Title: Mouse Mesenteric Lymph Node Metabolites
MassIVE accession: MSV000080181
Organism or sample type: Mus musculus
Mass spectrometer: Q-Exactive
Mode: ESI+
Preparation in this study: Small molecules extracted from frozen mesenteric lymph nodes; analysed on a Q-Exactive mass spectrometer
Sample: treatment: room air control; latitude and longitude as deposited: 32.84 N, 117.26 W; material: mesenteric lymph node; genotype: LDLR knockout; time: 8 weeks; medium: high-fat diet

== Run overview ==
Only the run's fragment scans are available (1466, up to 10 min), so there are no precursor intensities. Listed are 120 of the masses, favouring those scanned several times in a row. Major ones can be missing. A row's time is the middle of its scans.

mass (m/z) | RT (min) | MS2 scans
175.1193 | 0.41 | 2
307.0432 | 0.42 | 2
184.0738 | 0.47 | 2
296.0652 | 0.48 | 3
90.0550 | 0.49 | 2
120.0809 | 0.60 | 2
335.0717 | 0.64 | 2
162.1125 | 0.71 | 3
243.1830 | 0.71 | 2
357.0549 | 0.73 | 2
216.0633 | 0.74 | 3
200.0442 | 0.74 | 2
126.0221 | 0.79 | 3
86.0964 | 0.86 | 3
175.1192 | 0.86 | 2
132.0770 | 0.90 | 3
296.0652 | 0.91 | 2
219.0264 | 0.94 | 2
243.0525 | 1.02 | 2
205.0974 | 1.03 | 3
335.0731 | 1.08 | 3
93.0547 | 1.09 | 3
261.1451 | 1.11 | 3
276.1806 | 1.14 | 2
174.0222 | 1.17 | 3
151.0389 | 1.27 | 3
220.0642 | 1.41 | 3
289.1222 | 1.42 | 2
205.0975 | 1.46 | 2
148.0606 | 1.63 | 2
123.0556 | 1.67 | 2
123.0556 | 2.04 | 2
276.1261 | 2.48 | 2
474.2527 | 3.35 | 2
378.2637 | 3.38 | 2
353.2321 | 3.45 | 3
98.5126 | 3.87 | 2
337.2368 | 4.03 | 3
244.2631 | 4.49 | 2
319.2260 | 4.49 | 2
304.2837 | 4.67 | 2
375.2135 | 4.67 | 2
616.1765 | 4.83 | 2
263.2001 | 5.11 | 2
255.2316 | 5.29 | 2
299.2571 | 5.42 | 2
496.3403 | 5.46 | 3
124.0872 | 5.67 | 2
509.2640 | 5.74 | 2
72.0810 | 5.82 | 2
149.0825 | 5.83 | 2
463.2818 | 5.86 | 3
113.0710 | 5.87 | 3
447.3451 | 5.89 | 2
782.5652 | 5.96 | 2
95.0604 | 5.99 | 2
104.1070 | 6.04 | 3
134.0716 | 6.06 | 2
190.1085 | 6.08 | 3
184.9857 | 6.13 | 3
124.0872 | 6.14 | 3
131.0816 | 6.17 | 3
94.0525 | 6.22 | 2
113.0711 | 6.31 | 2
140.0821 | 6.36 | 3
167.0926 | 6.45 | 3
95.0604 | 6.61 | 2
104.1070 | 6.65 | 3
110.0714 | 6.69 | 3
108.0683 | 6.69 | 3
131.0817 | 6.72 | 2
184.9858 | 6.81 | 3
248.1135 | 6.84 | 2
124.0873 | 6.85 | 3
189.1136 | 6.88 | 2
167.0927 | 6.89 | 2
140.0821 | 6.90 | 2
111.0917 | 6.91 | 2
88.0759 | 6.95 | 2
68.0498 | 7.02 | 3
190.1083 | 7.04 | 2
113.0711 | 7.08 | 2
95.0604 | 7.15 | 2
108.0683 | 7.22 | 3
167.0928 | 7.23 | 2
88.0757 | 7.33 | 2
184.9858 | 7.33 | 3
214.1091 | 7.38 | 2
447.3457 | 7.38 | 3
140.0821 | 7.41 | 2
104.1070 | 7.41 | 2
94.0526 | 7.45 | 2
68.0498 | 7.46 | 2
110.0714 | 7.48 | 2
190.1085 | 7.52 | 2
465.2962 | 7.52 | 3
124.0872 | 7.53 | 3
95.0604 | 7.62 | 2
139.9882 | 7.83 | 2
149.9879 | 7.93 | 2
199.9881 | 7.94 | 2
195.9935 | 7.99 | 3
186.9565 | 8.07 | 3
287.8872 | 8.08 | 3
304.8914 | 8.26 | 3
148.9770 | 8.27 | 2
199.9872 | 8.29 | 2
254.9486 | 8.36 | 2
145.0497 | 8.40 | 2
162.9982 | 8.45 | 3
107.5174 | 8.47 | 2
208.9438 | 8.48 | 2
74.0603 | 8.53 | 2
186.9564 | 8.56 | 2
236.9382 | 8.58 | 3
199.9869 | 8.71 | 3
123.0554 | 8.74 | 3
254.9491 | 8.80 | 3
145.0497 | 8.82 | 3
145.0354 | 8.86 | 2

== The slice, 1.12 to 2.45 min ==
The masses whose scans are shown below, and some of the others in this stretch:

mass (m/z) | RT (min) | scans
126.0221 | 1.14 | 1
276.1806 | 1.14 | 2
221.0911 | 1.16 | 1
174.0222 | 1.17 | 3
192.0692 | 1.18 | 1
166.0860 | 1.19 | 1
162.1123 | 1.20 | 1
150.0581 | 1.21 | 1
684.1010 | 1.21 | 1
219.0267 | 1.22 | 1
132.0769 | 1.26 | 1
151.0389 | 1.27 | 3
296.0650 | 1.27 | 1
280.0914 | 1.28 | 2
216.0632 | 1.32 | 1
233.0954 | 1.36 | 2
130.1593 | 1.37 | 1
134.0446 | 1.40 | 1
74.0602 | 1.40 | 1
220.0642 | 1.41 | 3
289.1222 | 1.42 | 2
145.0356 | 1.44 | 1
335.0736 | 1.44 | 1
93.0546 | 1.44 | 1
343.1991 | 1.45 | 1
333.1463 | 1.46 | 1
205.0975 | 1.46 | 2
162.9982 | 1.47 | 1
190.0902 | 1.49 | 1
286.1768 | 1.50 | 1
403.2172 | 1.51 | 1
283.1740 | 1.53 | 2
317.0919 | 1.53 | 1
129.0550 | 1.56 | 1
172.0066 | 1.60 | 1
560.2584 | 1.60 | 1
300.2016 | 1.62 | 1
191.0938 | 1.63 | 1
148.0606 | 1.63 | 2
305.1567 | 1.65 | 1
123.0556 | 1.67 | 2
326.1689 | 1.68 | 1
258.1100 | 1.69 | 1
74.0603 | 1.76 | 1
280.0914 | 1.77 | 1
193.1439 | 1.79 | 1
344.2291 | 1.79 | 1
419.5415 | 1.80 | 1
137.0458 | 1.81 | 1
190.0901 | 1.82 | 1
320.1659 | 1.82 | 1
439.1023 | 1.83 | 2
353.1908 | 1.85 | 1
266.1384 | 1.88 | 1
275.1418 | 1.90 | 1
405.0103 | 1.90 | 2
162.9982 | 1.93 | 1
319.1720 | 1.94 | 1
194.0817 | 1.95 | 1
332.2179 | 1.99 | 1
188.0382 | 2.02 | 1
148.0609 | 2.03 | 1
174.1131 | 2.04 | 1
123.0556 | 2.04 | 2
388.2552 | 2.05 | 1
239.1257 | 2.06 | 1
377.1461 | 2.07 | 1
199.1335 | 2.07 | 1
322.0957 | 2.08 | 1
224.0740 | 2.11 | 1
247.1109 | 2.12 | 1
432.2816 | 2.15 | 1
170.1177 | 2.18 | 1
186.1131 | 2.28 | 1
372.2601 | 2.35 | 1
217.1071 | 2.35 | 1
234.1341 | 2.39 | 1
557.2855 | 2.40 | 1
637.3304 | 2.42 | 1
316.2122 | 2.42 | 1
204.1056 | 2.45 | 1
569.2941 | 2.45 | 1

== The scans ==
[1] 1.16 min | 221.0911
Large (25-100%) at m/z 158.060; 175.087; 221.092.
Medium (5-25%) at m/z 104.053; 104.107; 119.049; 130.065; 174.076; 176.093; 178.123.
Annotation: Losses from the precursor: CH2O2 to 175.087. C11H13N2O3+; most likely C11H12N2O3 as [M+H]+. No structure assigned.
Chance of each structure for C11H12N2O3 [M+H]+: 2-hydroxy-tryptophan, NC(Cc1c(O)[nH]c2ccccc12)C(=O)O (0.15) | Oxindolylalanine, NC(CC1C(=O)Nc2ccccc21)C(=O)O (0.11) | not listed (0.74)

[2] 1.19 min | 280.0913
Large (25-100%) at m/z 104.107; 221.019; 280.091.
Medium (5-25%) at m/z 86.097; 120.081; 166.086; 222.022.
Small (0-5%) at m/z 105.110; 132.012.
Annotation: Losses from the precursor: C3H9N to 221.019. Likely Glycero-3-phosphocholine, C[N+](C)(C)CCOP(=O)([O-])OCC(O)CO (C8H20NO6P, [M+Na]+).
Chance of each structure for C8H20NO6P [M+Na]+: Glycero-3-phosphocholine, C[N+](C)(C)CCOP(=O)([O-])OCC(O)CO (0.72) | beta-glycerylphosphocholine, C[N+](C)(C)CCOP(=O)([O-])OC(CO)CO (0.05) | not listed (0.23)

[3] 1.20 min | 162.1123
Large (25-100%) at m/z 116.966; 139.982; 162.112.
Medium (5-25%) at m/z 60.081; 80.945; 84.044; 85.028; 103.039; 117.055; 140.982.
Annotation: Losses from the precursor: C2H7N to 117.055, C3H9N to 103.039. Ion formula C7H16NO3+; adduct and structure open. Much of the strong signal is not assigned to this ion.

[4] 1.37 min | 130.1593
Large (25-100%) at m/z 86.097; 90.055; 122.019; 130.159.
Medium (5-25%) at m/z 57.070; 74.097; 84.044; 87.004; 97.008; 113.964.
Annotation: Losses from the precursor: C4H8 to 74.097. Ion formula C8H20N+; adduct and structure open.

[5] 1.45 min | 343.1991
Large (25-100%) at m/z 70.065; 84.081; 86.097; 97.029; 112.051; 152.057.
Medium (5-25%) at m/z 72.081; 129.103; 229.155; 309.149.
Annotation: Low-mass fragments fit 86.097 C5H12N+, 84.081 C5H10N+, 72.081 C4H10N+, 70.065 C4H8N+. Often a marker: 84.081 (lysine or pipecolate immonium), 70.065 (proline immonium); isomers are possible. No confident formula. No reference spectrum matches.

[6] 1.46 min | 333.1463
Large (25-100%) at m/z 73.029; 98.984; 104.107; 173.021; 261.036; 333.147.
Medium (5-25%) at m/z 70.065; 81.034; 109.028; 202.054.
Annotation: Low-mass fragments fit 104.107 C5H14NO+, 73.029 C3H5O2+, 70.065 C4H8N+. Often a marker: 104.107 (choline); isomers are possible. No confident formula. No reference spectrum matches.

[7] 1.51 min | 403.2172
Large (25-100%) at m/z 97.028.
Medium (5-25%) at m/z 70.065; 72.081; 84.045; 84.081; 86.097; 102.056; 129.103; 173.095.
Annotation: Low-mass fragments fit 86.097 C5H12N+, 84.081 C5H10N+, 84.045 C4H6NO+, 72.081 C4H10N+, 70.065 C4H8N+. Often a marker: 86.097 (leucine or isoleucine immonium), 70.065 (proline immonium); isomers are possible. No confident formula. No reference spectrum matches.

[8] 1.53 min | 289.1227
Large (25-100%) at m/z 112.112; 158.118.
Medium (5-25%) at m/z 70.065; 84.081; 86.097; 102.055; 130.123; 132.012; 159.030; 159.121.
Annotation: Low-mass fragments fit 112.112 C7H14N+, 102.055 C4H8NO2+, 86.097 C5H12N+, 84.081 C5H10N+, 70.065 C4H8N+. Often a marker: 86.097 (leucine or isoleucine immonium); isomers are possible. Formula candidates: C12H21N2O4S+, score 0.53. Top candidate: [M+H]+ of C12H20N2O4S. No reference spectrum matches.

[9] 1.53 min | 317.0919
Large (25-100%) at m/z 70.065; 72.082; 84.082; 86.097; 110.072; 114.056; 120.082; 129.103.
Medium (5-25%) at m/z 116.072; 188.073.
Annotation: Low-mass fragments fit 114.056 C5H8NO2+, 86.097 C5H12N+, 84.082 C5H10N+, 72.082 C4H10N+, 70.065 C4H8N+. Often a marker: 86.097 (leucine or isoleucine immonium), 84.082 (lysine or pipecolate immonium), 70.065 (proline immonium); isomers are possible. No confident formula. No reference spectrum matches.

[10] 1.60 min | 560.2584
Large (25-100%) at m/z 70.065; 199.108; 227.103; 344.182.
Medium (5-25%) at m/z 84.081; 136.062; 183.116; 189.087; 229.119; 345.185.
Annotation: Low-mass fragments fit 84.081 C5H10N+, 70.065 C4H8N+. Often a marker: 70.065 (proline immonium); isomers are possible. No confident formula. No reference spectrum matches.

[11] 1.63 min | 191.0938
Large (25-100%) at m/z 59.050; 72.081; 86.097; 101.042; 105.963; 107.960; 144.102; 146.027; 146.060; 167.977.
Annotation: Low-mass fragments fit 86.097 C5H12N+, 72.081 C4H10N+, 59.050 C3H7O+. Often a marker: 86.097 (leucine or isoleucine immonium); isomers are possible. No confident formula. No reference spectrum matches.

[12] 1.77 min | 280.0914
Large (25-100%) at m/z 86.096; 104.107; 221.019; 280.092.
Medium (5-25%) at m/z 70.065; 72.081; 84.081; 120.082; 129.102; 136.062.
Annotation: Losses from the precursor: C3H9N to 221.019. Likely Glycero-3-phosphocholine, C[N+](C)(C)CCOP(=O)([O-])OCC(O)CO (C8H20NO6P, [M+Na]+). Likely class: Glycerophospholipids.
Chance of each structure for C8H20NO6P [M+Na]+: Glycero-3-phosphocholine, C[N+](C)(C)CCOP(=O)([O-])OCC(O)CO (0.73) | beta-glycerylphosphocholine, C[N+](C)(C)CCOP(=O)([O-])OC(CO)CO (0.07) | not listed (0.20)

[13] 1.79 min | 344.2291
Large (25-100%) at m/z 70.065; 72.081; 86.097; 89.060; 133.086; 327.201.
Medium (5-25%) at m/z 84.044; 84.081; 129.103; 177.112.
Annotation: Ion formula C14H34NO8+; adduct and structure open. Likely class: Organooxygen compounds.

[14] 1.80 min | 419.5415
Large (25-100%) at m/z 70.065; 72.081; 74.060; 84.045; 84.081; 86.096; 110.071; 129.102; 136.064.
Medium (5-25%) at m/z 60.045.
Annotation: Low-mass fragments fit 86.096 C5H12N+, 84.081 C5H10N+, 84.045 C4H6NO+, 72.081 C4H10N+, 70.065 C4H8N+. Often a marker: 86.096 (leucine or isoleucine immonium), 84.081 (lysine or pipecolate immonium), 84.045 (glutamate or glutamine fragment); isomers are possible. No confident formula. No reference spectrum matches.

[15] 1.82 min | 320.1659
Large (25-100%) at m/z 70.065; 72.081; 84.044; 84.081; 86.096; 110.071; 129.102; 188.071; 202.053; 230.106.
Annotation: Low-mass fragments fit 86.096 C5H12N+, 84.081 C5H10N+, 84.044 C4H6NO+, 72.081 C4H10N+, 70.065 C4H8N+. Often a marker: 86.096 (leucine or isoleucine immonium), 84.081 (lysine or pipecolate immonium), 84.044 (glutamate or glutamine fragment); isomers are possible. Formula candidates: C18H26NO2S+, score 0.09. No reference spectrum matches.

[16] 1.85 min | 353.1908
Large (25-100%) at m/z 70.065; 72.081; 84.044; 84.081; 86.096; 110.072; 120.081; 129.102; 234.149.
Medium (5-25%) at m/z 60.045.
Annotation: Low-mass fragments fit 86.096 C5H12N+, 84.081 C5H10N+, 84.044 C4H6NO+, 72.081 C4H10N+, 70.065 C4H8N+. Often a marker: 84.081 (lysine or pipecolate immonium), 84.044 (glutamate or glutamine fragment), 70.065 (proline immonium); isomers are possible. No confident formula. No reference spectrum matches.

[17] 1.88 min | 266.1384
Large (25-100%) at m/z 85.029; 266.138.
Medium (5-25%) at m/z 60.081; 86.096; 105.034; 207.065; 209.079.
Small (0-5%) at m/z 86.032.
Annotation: [M]+ of Benzoyl-carnitine (C14H20NO4); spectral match. C[N+](C)(C)CC(CC(=O)O)OC(=O)c1ccccc1

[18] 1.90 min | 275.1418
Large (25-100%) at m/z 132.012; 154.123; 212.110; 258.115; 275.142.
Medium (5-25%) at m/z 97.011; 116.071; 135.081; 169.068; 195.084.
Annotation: C12H23N2O3S+; most likely C12H22N2O3S as [M+H]+. No structure assigned.

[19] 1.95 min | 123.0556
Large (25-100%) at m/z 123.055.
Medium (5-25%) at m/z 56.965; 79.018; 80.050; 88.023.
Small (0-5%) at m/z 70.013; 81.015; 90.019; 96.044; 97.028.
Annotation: C6H7N2O+; most likely C6H6N2O as [M+H]+. No structure assigned. Likely class: Pyridines and derivatives.
Chance of each structure for C6H6N2O [M+H]+: Nicotinamide, NC(=O)c1cccnc1 (0.42) | not listed (0.58)

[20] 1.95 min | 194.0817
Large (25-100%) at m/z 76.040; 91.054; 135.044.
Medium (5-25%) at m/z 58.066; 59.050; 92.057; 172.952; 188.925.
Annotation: Phenylacetylglycine, O=C(O)CNC(=O)Cc1ccccc1; C10H11NO3, [M+H]+. No standard was run.
Chance of each structure for C10H11NO3 [M+H]+: Phenylacetylglycine, O=C(O)CNC(=O)Cc1ccccc1 (0.92) | not listed (0.08)

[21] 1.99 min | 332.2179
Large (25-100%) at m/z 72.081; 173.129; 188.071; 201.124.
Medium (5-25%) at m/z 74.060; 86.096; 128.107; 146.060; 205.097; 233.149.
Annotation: C15H30N3O5+; most likely C15H29N3O5 as [M+H]+. No structure assigned.

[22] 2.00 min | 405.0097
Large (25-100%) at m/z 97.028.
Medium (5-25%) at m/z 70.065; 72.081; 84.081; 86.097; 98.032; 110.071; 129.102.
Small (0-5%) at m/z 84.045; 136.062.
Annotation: Likely Uridine 5'-diphosphate, O=c1ccn(C2OC(COP(=O)(O)OP(=O)(O)O)C(O)C2O)c(=O)[nH]1 (C9H14N2O12P2, [M+H]+).
Chance of each structure for C9H14N2O12P2 [M+H]+: Uridine 5'-diphosphate, O=c1ccn(C2OC(COP(=O)(O)OP(=O)(O)O)C(O)C2O)c(=O)[nH]1 (0.73) | not listed (0.27)

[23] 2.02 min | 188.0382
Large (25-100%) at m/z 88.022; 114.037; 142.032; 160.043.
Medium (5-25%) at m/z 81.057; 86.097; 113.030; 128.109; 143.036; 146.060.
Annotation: C7H10NO3S+; most likely C7H9NO3S as [M+H]+. No structure assigned.

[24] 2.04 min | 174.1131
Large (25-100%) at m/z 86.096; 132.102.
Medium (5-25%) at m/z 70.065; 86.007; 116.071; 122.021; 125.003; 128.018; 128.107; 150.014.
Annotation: C8H16NO3+; most likely C8H15NO3 as [M+H]+. No structure assigned.
Chance of each structure for C8H15NO3 [M+H]+: N-acetyl-l-leucine, CC(=O)NC(CC(C)C)C(=O)O (0.23) | N-Acetyl-allo-isoleucine, CCC(C)C(NC(C)=O)C(=O)O (0.12) | N-acetyl-d-norleucine, CCCCC(NC(C)=O)C(=O)O (0.10) | not listed (0.55)

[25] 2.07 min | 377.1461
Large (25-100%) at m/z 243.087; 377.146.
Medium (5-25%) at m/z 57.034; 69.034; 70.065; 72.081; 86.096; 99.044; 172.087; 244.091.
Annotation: Formula C17H20N4O6, ion [M+H]+. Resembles Riboflavin (Cc1cc2nc3c(=O)[nH]c(=O)nc-3n(CC(O)C(O)C(O)CO)c2cc1C) but not peak for peak; possibly an isomer.

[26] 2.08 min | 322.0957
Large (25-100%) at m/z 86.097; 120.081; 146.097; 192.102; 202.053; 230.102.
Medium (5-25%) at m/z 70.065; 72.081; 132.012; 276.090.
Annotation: Losses from the precursor: CH2O2 to 276.090. Tentative composition C12H20NO7S+.

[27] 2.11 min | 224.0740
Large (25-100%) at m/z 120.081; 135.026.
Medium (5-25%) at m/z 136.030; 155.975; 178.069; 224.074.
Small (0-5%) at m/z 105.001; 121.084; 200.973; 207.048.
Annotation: [M+H]+ of C11H13NO2S; best candidate, uncertain: 2-benzyl-1,3-thiazolidine-4-carboxylic acid, O=C(O)C1CSC(Cc2ccccc2)N1.
Chance of each structure for C11H13NO2S [M+H]+: 2-benzyl-1,3-thiazolidine-4-carboxylic acid, O=C(O)C1CSC(Cc2ccccc2)N1 (0.67) | 2-(4-methylphenyl)-1,3-thiazolidine-4-carboxylic acid, Cc1ccc(C2NC(C(=O)O)CS2)cc1 (0.04) | not listed (0.29)

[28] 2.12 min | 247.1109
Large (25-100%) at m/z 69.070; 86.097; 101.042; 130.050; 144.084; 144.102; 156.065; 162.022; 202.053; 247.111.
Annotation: Tentative composition C10H19N2O3S+.
Chance of each structure for C10H18N2O3S [M+H]+: CC(C)CC1NC(C(=O)NCC(=O)O)CS1 (0.17) | not listed (0.83)

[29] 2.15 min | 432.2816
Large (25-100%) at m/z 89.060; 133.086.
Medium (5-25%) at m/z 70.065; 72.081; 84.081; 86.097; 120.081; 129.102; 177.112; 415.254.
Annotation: Ion formula C18H42NO10+; adduct and structure open.

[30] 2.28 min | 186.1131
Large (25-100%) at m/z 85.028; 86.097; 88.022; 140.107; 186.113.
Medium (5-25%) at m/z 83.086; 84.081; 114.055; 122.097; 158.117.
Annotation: Ion formula C9H16NO3+; adduct and structure open.

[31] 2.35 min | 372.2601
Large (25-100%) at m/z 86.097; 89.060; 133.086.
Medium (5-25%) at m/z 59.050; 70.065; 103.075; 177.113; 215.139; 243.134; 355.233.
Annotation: Ion formula C16H38NO8+; adduct and structure open.

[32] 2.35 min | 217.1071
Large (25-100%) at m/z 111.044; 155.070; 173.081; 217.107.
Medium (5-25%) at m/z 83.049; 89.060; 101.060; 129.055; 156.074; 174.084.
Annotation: Ion formula C10H17O5+; adduct and structure open.

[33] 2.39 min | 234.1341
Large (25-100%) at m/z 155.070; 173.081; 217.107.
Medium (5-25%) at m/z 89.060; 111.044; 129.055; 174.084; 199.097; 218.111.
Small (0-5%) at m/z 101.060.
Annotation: Ion formula C10H20NO5+; adduct and structure open.

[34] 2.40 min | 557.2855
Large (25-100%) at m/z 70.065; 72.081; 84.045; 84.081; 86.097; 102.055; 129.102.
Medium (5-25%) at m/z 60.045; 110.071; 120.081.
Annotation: Low-mass fragments fit 86.097 C5H12N+, 84.081 C5H10N+, 84.045 C4H6NO+, 72.081 C4H10N+, 70.065 C4H8N+. Often a marker: 86.097 (leucine or isoleucine immonium), 84.081 (lysine or pipecolate immonium), 84.045 (glutamate or glutamine fragment); isomers are possible. No confident formula. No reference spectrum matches.

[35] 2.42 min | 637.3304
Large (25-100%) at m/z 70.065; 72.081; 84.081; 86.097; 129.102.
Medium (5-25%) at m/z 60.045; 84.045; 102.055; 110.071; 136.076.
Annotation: Low-mass fragments fit 102.055 C4H8NO2+, 86.097 C5H12N+, 84.081 C5H10N+, 72.081 C4H10N+, 70.065 C4H8N+. Often a marker: 86.097 (leucine or isoleucine immonium), 84.081 (lysine or pipecolate immonium), 70.065 (proline immonium); isomers are possible. No confident formula. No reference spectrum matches.

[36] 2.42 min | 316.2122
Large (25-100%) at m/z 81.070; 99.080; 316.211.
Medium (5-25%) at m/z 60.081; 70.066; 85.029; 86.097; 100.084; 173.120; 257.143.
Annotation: Tentative composition C16H30NO5+. The call may need more than this one scan.

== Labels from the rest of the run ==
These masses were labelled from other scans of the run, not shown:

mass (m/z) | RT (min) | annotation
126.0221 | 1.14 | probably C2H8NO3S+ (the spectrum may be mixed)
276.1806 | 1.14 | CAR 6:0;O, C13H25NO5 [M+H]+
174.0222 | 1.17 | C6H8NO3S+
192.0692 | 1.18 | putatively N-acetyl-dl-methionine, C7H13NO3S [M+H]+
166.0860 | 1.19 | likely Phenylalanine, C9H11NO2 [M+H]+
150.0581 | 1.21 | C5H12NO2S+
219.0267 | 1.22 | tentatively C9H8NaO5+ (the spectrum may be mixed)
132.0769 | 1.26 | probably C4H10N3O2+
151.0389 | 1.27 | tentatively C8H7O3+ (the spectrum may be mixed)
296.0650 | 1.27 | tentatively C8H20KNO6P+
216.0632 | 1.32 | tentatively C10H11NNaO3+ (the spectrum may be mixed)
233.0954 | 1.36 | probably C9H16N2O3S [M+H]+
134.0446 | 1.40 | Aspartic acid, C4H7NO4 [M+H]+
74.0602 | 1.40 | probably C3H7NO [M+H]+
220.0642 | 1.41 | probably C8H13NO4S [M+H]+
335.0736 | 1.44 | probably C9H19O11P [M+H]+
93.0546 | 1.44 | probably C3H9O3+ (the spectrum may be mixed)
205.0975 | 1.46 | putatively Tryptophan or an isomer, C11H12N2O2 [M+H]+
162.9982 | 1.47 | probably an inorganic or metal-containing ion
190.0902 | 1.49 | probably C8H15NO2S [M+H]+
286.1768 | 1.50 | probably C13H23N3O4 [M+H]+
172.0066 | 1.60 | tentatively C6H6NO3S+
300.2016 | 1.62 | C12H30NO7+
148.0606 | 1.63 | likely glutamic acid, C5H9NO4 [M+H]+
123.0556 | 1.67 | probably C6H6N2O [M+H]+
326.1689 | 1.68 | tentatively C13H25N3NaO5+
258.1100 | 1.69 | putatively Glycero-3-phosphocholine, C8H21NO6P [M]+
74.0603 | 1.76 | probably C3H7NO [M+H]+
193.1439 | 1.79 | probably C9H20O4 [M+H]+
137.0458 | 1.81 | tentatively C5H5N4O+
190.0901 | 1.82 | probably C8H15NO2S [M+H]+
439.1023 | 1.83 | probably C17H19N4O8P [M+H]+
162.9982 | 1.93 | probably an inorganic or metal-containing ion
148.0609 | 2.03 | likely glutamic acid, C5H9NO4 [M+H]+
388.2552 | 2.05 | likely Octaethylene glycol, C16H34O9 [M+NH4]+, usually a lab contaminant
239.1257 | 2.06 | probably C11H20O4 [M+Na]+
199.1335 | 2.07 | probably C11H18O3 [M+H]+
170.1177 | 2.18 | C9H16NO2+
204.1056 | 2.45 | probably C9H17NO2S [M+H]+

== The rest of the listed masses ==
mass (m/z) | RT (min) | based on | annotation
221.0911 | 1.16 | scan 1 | probably C11H12N2O3 [M+H]+
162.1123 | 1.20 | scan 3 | probably C7H16NO3+ (the spectrum may be mixed)
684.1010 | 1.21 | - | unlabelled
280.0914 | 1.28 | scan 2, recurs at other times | likely Glycero-3-phosphocholine, C8H20NO6P [M+Na]+ (perhaps background, or a peak's tail)
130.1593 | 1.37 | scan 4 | probably C8H20N+
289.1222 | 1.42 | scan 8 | unlabelled
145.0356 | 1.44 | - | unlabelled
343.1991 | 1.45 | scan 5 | unlabelled
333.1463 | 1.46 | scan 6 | unlabelled
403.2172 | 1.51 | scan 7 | unlabelled
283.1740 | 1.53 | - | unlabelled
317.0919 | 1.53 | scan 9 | unlabelled
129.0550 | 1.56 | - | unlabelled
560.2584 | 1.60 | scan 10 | unlabelled
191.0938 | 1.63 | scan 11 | unlabelled
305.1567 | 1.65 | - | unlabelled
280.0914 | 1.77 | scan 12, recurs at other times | likely Glycero-3-phosphocholine, C8H20NO6P [M+Na]+ (perhaps background, or a peak's tail)
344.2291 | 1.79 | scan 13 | C14H34NO8+
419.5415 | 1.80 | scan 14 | unlabelled
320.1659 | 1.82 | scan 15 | unlabelled
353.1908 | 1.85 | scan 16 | unlabelled
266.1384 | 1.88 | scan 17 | putatively Benzoyl-carnitine, C14H20NO4 [M]+
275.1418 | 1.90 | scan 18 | probably C12H22N2O3S [M+H]+
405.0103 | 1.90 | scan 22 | likely Uridine 5'-diphosphate, C9H14N2O12P2 [M+H]+
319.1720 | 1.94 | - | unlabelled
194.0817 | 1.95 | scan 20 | Phenylacetylglycine, C10H11NO3 [M+H]+
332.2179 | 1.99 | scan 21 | probably C15H29N3O5 [M+H]+
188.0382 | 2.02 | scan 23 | probably C7H9NO3S [M+H]+
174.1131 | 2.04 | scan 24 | probably C8H15NO3 [M+H]+
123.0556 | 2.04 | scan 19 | probably C6H6N2O [M+H]+
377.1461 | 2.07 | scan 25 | tentatively Riboflavin or an isomer, C17H20N4O6 [M+H]+
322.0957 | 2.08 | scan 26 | tentatively C12H20NO7S+
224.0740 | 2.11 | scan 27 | tentatively 2-benzyl-1,3-thiazolidine-4-carboxylic acid, C11H13NO2S [M+H]+
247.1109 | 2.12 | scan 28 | tentatively C10H19N2O3S+
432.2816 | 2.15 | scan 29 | C18H42NO10+
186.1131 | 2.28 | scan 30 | C9H16NO3+
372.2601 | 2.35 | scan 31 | C16H38NO8+
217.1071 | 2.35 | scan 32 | C10H17O5+
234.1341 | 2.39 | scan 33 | C10H20NO5+
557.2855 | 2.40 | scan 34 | unlabelled
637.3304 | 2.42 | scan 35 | unlabelled
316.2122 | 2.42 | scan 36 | tentatively C16H30NO5+
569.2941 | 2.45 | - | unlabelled